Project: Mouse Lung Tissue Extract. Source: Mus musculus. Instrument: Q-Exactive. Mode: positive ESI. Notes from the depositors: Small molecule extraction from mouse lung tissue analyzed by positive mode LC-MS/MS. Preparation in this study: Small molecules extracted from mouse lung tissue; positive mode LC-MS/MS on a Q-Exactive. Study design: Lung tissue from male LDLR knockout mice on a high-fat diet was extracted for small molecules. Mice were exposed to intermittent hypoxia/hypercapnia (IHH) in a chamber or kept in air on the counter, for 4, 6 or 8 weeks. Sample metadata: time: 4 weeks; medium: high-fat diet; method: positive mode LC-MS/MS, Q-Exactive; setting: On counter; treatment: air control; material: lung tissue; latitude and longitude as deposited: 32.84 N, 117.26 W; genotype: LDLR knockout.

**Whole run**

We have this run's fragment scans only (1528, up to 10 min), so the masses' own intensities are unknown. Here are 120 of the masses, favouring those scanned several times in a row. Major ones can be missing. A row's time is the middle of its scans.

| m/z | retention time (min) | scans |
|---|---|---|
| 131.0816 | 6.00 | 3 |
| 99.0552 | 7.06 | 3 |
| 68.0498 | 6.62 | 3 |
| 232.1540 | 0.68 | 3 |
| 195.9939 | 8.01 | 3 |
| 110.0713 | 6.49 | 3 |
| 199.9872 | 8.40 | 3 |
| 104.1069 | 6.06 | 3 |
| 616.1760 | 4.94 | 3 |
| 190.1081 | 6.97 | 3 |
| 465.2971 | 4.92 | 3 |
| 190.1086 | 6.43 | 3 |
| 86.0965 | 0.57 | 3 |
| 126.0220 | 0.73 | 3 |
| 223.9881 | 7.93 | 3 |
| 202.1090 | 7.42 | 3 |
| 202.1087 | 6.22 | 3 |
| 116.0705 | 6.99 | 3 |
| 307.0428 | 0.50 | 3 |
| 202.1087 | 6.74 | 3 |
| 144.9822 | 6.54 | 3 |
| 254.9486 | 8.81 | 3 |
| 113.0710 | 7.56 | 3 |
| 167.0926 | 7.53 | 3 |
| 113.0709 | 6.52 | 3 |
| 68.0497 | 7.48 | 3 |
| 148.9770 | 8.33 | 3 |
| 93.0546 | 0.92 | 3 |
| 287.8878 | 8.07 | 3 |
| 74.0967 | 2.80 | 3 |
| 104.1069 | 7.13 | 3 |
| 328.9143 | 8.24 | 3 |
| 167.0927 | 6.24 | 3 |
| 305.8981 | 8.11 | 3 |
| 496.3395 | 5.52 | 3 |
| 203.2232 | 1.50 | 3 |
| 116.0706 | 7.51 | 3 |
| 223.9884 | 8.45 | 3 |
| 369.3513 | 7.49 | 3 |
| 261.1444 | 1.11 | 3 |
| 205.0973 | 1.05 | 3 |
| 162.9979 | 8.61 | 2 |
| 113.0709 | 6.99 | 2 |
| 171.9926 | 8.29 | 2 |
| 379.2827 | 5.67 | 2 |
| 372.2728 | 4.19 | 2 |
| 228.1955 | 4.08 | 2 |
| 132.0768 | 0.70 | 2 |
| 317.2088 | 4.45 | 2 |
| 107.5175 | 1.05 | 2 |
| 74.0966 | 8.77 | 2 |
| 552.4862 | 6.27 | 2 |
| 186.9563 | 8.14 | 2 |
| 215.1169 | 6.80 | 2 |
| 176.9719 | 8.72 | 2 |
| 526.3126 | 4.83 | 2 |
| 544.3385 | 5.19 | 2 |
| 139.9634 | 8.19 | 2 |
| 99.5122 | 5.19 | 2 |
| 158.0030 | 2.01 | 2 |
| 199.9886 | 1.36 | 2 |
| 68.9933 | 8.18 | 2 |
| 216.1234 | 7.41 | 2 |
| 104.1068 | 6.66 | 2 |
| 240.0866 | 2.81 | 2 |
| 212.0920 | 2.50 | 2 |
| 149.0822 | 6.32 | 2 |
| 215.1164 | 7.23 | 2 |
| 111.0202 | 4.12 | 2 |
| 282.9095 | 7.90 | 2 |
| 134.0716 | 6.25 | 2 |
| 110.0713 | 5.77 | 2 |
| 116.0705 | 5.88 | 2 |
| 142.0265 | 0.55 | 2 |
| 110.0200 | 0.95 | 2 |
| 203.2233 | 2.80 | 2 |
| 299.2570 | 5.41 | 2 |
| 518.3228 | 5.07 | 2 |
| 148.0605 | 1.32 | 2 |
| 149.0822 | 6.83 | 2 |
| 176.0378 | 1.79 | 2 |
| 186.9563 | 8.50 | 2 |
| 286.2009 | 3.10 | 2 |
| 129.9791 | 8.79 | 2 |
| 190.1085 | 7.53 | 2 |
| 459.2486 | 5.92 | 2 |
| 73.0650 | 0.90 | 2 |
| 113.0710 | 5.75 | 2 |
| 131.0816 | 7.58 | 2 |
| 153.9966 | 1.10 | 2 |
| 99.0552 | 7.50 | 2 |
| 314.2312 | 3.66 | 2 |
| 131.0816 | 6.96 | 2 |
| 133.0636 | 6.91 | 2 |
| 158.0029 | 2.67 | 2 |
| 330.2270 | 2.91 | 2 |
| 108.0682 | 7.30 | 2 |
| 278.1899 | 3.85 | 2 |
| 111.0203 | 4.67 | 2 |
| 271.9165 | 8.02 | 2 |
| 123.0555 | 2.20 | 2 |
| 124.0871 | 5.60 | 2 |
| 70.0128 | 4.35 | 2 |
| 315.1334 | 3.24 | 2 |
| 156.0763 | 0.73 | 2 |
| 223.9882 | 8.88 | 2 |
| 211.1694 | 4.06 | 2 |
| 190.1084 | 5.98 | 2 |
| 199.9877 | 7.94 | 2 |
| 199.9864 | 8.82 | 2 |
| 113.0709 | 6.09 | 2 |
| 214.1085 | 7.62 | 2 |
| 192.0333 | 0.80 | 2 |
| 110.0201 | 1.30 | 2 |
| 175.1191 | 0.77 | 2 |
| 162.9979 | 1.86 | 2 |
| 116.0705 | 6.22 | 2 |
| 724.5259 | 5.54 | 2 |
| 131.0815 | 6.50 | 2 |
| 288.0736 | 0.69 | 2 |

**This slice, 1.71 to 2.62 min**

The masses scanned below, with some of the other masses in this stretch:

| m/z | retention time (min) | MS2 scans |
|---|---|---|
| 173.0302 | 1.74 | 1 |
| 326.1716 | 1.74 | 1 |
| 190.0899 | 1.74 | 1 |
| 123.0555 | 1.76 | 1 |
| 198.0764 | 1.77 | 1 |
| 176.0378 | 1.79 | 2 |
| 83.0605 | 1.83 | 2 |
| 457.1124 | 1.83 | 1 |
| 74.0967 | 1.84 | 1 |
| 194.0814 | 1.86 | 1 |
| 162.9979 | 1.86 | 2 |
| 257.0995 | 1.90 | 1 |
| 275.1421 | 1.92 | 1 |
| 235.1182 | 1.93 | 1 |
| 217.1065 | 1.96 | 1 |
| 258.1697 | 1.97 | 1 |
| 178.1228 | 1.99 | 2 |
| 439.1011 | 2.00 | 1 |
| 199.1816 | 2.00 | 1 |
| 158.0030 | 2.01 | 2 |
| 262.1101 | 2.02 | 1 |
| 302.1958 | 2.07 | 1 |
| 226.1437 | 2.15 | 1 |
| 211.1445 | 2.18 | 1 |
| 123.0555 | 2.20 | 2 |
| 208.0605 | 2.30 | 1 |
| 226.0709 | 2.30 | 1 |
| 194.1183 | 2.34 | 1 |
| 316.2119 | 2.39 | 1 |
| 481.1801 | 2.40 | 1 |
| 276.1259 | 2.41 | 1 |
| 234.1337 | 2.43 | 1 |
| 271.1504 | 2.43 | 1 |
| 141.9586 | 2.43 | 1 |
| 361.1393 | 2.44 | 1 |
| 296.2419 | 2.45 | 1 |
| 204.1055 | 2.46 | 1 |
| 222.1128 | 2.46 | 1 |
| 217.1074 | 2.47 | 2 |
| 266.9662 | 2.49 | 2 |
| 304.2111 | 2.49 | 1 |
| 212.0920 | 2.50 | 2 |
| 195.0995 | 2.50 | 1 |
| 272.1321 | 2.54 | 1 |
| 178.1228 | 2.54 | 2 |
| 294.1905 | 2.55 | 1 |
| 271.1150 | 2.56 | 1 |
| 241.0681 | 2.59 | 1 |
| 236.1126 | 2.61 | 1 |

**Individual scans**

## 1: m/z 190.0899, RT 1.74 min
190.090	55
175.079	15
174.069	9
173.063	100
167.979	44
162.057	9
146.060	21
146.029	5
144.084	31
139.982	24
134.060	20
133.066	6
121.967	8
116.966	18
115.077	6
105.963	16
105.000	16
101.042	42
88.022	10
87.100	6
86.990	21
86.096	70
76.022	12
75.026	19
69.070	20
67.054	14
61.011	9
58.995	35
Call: Ion C8H16NO2S+, likely [M+H]+ of C8H15NO2S; structure open. Likely class: Carboxylic acids and derivatives.
Ranked candidates for C8H15NO2S [M+H]+: 0.10 2-(2-methylpropyl)-1,3-thiazolidine-4-carboxylic acid, CC(C)CC1NC(C(=O)O)CS1; 0.10 2-butan-2-yl-1,3-thiazolidine-4-carboxylic acid, CCC(C)C1NC(C(=O)O)CS1; 0.07 2-butyl-1,3-thiazolidine-4-carboxylic acid, CCCCC1NC(C(=O)O)CS1; 0.04 2-(tert-butyl)-1,3-thiazolane-4-carboxylic acid, CC(C)(C)C1NC(C(=O)O)CS1; 0.03 2,2-diethyl-1,3-thiazolidine-4-carboxylic acid, CCC1(CC)NC(C(=O)O)CS1; 0.66 something else
Peaks: 58.995 C2H3S+; 61.011 C2H5S+; 67.054 C5H7+; 69.070 C5H9+; 75.026 C3H7S+; 76.022 C2H6NS+; 86.096 C5H12N+; 86.990 C3H3OS+; 88.022 C3H6NS+; 101.042 C5H9S+ (loss of C3H7NO2); 105.000 C3H5O2S+ (loss of C5H11N); 115.077 C6H11O2+ (loss of C2H5NS); 144.084 C7H14NS+ (loss of CH2O2); 173.063 C8H13O2S+ (loss of NH3); 190.090 precursor

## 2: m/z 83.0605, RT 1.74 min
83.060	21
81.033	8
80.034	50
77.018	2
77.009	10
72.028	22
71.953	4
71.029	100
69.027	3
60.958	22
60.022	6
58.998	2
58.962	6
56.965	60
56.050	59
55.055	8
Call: Mass differences fit HCN to 56.050. Low-mass fragments fit 56.050 C3H6N+, 55.055 C4H7+. No formula scored well. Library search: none.

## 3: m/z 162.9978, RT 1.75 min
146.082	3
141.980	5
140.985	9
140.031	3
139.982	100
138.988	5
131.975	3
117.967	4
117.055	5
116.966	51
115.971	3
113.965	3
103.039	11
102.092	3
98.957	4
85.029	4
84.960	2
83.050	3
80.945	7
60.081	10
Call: Reads as inorganic or metal-containing ion.

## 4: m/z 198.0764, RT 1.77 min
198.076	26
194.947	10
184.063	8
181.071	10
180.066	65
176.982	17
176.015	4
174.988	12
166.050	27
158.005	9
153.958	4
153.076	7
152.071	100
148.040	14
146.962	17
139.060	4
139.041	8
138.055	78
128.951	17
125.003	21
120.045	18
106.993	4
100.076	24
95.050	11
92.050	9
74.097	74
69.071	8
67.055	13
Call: Best ion formula, uncertain: C9H12NO4+. May be an in-source fragment.
Peaks: 67.055 C5H7+; 69.071 C5H9+; 92.050 C6H6N+; 95.050 C6H7O+; 100.076 C5H10NO+ (loss of C4H2O3); 120.045 C7H6NO+ (loss of C2H6O3); 138.055 C7H8NO2+ (loss of C2H4O2); 148.040 C8H6NO2+; 152.071 C8H10NO2+ (loss of CH2O2); 166.050 C8H8NO3+ (loss of CH4O); 180.066 C9H10NO3+ (loss of H2O); 198.076 precursor

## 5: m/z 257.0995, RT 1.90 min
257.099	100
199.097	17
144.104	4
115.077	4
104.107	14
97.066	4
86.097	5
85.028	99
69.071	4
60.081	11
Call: Ion C10H18NaO6+, likely [M+Na]+ of C10H18O6; structure open. This ion alone may not settle the call.
Peaks: 69.071 C5H9+; 85.028 C4H5O2+; 97.066 C6H9O+; 199.097 C10H15O4+; 257.099 precursor

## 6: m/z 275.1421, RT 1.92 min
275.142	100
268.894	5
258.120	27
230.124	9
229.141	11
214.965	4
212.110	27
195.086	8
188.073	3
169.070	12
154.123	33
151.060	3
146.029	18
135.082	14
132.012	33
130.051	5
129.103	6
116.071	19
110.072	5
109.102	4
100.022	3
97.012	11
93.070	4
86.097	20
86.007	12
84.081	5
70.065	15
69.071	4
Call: Best ion formula, uncertain: C12H23N2O3S+.
Peaks: 69.071 C5H9+; 70.065 C4H8N+; 84.081 C5H10N+; 86.007 C3H4NS+; 86.097 C5H12N+; 93.070 C7H9+; 97.012 C5H5S+; 100.022 C4H6NS+; 109.102 C8H13+; 116.071 C5H10NO2+; 129.103 C6H13N2O+; 132.012 C4H6NO2S+; 154.123 C9H16NO+; 188.073 C8H14NO2S+ (loss of C4H9NO); 212.110 C11H18NOS+ (loss of CH5NO2); 275.142 precursor

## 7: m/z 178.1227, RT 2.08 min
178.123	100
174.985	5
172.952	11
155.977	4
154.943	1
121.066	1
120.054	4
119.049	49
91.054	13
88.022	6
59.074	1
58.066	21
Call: Composition C11H16NO+; not identified further.
Ranked candidates for C11H16NO [M]+: 0.28 (3-formylphenyl)methyl-trimethylazanium, C[N+](C)(C)Cc1cccc(C=O)c1; 0.27 (2-formylphenyl)methyl-trimethylazanium, C[N+](C)(C)Cc1ccccc1C=O; 0.16 trimethyl(phenacyl)azanium, C[N+](C)(C)CC(=O)c1ccccc1; 0.04 (4-formylphenyl)methyl-trimethylazanium, C[N+](C)(C)Cc1ccc(C=O)cc1; 0.25 something else
Peaks: 58.066 C3H8N+; 91.054 C7H7+ (loss of C4H9NO); 119.049 C8H7O+ (loss of C3H9N); 178.123 precursor

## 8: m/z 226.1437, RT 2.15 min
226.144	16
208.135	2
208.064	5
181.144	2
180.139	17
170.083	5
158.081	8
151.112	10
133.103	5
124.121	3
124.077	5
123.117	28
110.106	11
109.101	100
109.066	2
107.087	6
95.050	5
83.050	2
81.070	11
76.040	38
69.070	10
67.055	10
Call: Composition C12H20NO3+; not identified further. Likely class: Carboxylic acids and derivatives.
Peaks: 67.055 C5H7+; 69.070 C5H9+; 76.040 C2H6NO2+; 81.070 C6H9+; 95.050 C6H7O+; 107.087 C8H11+; 109.101 C8H13+; 123.117 C9H15+; 151.112 C10H15O+ (loss of C2H5NO2); 158.081 C7H12NO3+ (loss of C5H8); 180.139 C11H18NO+ (loss of CH2O2); 226.144 precursor

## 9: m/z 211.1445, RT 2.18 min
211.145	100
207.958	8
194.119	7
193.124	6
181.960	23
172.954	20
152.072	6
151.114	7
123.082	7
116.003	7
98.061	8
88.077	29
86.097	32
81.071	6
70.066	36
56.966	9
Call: Composition C11H19N2O2+; not identified further. Likely class: Carboxylic acids and derivatives.
Peaks: 70.066 C4H8N+; 81.071 C6H9+; 86.097 C5H12N+; 88.077 C4H10NO+; 98.061 C5H8NO+; 123.082 C8H11O+ (loss of C3H8N2O); 152.072 C8H10NO2+ (loss of C3H9N); 194.119 C11H16NO2+ (loss of NH3); 211.145 precursor

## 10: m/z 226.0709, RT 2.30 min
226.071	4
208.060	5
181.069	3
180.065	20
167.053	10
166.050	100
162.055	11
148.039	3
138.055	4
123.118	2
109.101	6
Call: Ion C10H12NO5+, likely [M+H]+ of C10H11NO5; structure open.
Ranked candidates for C10H11NO5 [M+H]+: 0.21 2-(4-hydroxyanilino)butanedioic acid, O=C(O)CC(Nc1ccc(O)cc1)C(=O)O; 0.79 something else
Peaks: 162.055 C9H8NO2+ (loss of CH2O2 + H2O); 166.050 C8H8NO3+ (loss of C2H4O2); 180.065 C9H10NO3+ (loss of CH2O2); 208.060 C10H10NO4+ (loss of H2O); 226.071 precursor

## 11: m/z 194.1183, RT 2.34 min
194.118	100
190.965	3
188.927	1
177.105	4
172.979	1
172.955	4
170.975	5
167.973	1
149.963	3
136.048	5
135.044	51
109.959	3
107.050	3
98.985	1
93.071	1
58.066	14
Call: Composition C11H16NO2+; not identified further.
Ranked candidates for C11H16NO2 [M]+: 0.15 (4-carboxyphenyl)methyl-trimethylazanium, C[N+](C)(C)Cc1ccc(C(=O)O)cc1; 0.07 C[N+](C)(C)CC(=O)c1ccc(O)cc1 (in silico); 0.78 something else
Peaks: 58.066 C3H8N+; 107.050 C7H7O+ (loss of C4H9NO); 135.044 C8H7O2+ (loss of C3H9N); 194.118 precursor

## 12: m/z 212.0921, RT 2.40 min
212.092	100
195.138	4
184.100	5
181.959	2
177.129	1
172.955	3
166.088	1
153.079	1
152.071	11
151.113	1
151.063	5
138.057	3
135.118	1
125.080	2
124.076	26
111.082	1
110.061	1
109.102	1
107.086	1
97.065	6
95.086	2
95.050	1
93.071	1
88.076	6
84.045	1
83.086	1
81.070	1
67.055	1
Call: Composition C10H14NO4+; not identified further.
Peaks: 84.045 C4H6NO+; 88.076 C4H10NO+; 93.071 C7H9+; 95.086 C7H11+; 97.065 C6H9O+; 109.102 C8H13+; 124.076 C7H10NO+ (loss of C3H4O3); 152.071 C8H10NO2+ (loss of C2H4O2); 212.092 precursor

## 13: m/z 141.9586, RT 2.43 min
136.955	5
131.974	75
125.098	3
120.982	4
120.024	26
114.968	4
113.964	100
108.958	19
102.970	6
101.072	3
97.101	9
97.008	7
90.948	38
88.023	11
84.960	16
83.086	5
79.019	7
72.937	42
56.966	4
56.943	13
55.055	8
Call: Reads as inorganic or metal-containing ion.

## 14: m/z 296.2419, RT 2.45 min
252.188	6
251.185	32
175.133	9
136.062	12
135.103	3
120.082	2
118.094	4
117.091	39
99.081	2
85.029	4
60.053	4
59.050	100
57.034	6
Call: Best ion formula, uncertain: C14H34NO5+.
Ranked candidates for C14H30O5 [M+NH4]+: 0.27 CCOCC(C)OCC(C)OCC(C)OCC(C)O; 0.08 2-[2-[2-(2-ethoxypropoxy)propoxy]propoxy]propan-1-ol, CCOC(C)COC(C)COC(C)COC(C)CO; 0.03 CCOCCCOCCCOCCCOCCCO (in silico); 0.62 something else
Peaks: 57.034 C3H5O+; 59.050 C3H7O+; 85.029 C4H5O2+; 117.091 C6H13O2+; 251.185 C12H27O5+ (loss of C2H7N)

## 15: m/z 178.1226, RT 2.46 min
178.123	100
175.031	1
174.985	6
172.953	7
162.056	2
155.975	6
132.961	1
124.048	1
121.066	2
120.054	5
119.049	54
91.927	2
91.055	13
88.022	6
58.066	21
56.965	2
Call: Composition C11H16NO+; not identified further. This scan alone may not settle the call.
Ranked candidates for C11H16NO [M]+: 0.25 (2-formylphenyl)methyl-trimethylazanium, C[N+](C)(C)Cc1ccccc1C=O; 0.20 (3-formylphenyl)methyl-trimethylazanium, C[N+](C)(C)Cc1cccc(C=O)c1; 0.09 trimethyl(phenacyl)azanium, C[N+](C)(C)CC(=O)c1ccccc1; 0.46 something else
Peaks: 58.066 C3H8N+; 91.055 C7H7+ (loss of C4H9NO); 119.049 C8H7O+ (loss of C3H9N); 178.123 precursor

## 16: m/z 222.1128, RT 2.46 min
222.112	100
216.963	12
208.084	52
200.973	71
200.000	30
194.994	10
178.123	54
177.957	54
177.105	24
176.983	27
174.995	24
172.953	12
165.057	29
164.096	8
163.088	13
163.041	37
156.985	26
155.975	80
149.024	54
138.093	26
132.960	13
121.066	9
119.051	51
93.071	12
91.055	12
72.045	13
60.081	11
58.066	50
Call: Ion C12H16NO3+, likely [M+H]+ of C12H15NO3; structure open. Some main peaks are unassigned, so the spectrum may be mixed.

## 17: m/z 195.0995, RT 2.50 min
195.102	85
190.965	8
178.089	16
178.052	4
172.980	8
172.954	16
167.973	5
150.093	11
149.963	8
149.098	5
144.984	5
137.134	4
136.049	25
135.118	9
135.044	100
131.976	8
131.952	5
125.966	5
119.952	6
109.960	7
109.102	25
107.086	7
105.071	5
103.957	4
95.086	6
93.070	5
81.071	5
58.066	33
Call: Ion C11H15O3+, likely [M+H]+ of C11H14O3; structure open.
Peaks: 81.071 C6H9+; 93.070 C7H9+; 95.086 C7H11+; 105.071 C8H9+ (loss of C3H6O3); 107.086 C8H11+ (loss of C3H4O3); 109.102 C8H13+ (loss of C3H2O3); 135.044 C8H7O2+ (loss of C3H8O); 195.102 precursor

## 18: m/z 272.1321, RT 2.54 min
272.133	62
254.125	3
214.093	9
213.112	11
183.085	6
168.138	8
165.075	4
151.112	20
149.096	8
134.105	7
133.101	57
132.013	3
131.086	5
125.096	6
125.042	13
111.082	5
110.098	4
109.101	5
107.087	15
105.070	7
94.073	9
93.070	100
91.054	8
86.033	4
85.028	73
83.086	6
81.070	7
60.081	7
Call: Composition C13H22NO3S+; not identified further. Likely class: Carboxylic acids and derivatives.
Peaks: 60.081 C3H10N+; 81.070 C6H9+; 83.086 C6H11+; 85.028 C4H5O2+; 91.054 C7H7+; 93.070 C7H9+; 105.070 C8H9+; 107.087 C8H11+; 109.101 C8H13+; 110.098 C7H12N+; 111.082 C7H11O+; 125.042 C7H9S+; 125.096 C8H13O+; 131.086 C10H11+; 133.101 C10H13+; 149.096 C10H13O+; 151.112 C10H15O+; 168.138 C10H18NO+; 183.085 C10H15OS+ (loss of C3H7NO2); 272.133 precursor

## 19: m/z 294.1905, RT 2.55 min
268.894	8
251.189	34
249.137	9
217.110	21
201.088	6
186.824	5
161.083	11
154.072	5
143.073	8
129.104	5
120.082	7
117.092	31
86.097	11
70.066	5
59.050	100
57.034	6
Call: Low-mass fragments fit 129.104 C6H13N2O+, 120.082 C8H10N+, 86.097 C5H12N+, 70.066 C4H8N+, 59.050 C3H7O+, 57.034 C3H5O+. No formula scored well. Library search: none.

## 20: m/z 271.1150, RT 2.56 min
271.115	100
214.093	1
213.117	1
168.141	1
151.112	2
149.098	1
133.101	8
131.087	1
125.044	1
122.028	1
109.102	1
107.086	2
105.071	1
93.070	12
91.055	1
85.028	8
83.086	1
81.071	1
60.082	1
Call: Ion C11H20NaO6+, likely [M+Na]+ of C11H20O6; structure open. This ion alone may not settle the call.
Peaks: 81.071 C6H9+; 83.086 C6H11+; 85.028 C4H5O2+; 91.055 C7H7+; 93.070 C7H9+; 105.071 C8H9+; 107.086 C8H11+; 109.102 C8H13+; 125.044 C3H9O5+; 133.101 C10H13+; 151.112 C10H15O+; 271.115 precursor

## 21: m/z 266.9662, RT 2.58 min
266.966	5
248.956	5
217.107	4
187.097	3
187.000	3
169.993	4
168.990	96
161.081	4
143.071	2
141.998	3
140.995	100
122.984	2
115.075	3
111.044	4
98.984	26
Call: Likely 2,3-Bisphosphoglyceric acid, O=C(O)C(COP(=O)(O)O)OP(=O)(O)O (C3H8O10P2, [M+H]+). Likely class: Organic phosphonic acids and derivatives.
Ranked candidates for C3H8O10P2 [M+H]+: 0.76 2,3-Bisphosphoglyceric acid, O=C(O)C(COP(=O)(O)O)OP(=O)(O)O; 0.09 1,3-Bisphosphoglyceric acid, O=C(OP(=O)(O)O)C(O)COP(=O)(O)O; 0.03 (1,2-dihydroxy-3-oxo-3-phosphonooxypropyl)phosphonic acid, O=C(OP(=O)(O)O)C(O)C(O)P(=O)(O)O; 0.12 something else
Peaks: 98.984 H4O4P+; 140.995 C2H6O5P+; 168.990 C3H6O6P+ (loss of H3PO4); 248.956 C3H7O9P2+ (loss of H2O); 266.966 precursor

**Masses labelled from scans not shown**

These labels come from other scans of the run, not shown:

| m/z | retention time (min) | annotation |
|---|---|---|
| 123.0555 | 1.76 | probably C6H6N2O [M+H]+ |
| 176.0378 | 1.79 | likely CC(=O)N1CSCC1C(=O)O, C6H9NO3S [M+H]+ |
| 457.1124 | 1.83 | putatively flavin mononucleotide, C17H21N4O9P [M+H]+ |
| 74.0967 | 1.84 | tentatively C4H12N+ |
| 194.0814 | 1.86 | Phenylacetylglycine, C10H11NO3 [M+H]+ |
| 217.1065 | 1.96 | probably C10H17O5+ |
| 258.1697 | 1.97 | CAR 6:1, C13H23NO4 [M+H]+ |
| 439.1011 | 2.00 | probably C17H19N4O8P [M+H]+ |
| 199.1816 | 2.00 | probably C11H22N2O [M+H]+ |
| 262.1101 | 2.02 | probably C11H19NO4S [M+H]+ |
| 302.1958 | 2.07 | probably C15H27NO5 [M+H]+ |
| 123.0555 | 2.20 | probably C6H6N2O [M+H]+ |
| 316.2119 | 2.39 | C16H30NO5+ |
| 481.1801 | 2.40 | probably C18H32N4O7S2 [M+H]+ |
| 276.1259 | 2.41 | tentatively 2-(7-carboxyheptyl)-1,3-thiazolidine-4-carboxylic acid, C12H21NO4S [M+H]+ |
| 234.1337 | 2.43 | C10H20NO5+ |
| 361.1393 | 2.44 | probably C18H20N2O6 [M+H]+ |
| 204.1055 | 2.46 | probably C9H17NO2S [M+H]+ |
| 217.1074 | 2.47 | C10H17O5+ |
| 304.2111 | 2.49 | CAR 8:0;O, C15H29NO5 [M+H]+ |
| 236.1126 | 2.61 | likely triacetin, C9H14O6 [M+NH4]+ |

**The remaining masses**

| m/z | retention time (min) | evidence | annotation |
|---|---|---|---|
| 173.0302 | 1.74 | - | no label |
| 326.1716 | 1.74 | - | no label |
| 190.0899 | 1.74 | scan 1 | probably C8H15NO2S [M+H]+ |
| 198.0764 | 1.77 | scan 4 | tentatively C9H12NO4+ |
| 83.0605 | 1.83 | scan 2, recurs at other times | no label (perhaps background, or a peak's tail) |
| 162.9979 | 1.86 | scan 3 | probably an inorganic or metal-containing ion |
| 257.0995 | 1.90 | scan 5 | probably C10H18O6 [M+Na]+ |
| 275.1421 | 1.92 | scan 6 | tentatively C12H23N2O3S+ |
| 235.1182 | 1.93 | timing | probably [M+H]+ of the molecule that gives 257.0995 (C10H18O6) |
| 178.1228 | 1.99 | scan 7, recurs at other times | C11H16NO+ (perhaps background, or a peak's tail) |
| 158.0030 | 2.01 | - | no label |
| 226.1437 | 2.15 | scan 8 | C12H20NO3+ |
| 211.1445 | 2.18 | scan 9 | C11H19N2O2+ |
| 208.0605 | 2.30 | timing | probably [M+H-H2O]+ of the molecule that gives 226.0709 (C10H11NO5) |
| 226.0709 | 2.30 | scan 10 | probably C10H11NO5 [M+H]+ |
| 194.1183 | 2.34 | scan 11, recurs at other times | C11H16NO2+ (perhaps background, or a peak's tail) |
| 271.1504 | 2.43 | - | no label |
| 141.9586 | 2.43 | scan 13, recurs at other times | probably an inorganic or metal-containing ion (perhaps background, or a peak's tail) |
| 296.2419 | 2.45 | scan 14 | tentatively C14H34NO5+ |
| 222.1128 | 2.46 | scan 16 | probably C12H15NO3 [M+H]+ (the spectrum may be mixed) |
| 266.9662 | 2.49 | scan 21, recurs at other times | likely 2,3-Bisphosphoglyceric acid, C3H8O10P2 [M+H]+ (perhaps background, or a peak's tail) |
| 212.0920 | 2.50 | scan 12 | C10H14NO4+ |
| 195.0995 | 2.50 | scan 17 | probably C11H14O3 [M+H]+ |
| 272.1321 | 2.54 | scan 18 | C13H22NO3S+ |
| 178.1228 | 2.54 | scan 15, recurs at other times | probably C11H16NO+ (perhaps background, or a peak's tail) |
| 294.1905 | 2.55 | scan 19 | no label |
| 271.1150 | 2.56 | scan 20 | probably C11H20O6 [M+Na]+ |
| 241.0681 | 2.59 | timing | probably [M+Na]+ of the molecule that gives 236.1126 (likely triacetin) |

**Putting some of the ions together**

- At 1.90 min, 2 masses probably come from one molecule, C10H18O6: 257.0995 [M+Na]+ and 235.1182 [M+H]+.
- At 2.30 min, 2 masses probably come from one molecule, C10H11NO5: 226.0709 [M+H]+ and 208.0605 [M+H-H2O]+.
- At 2.61 min, 2 masses probably come from one molecule, likely triacetin (C9H14O6): 236.1126 [M+NH4]+ and 241.0681 [M+Na]+.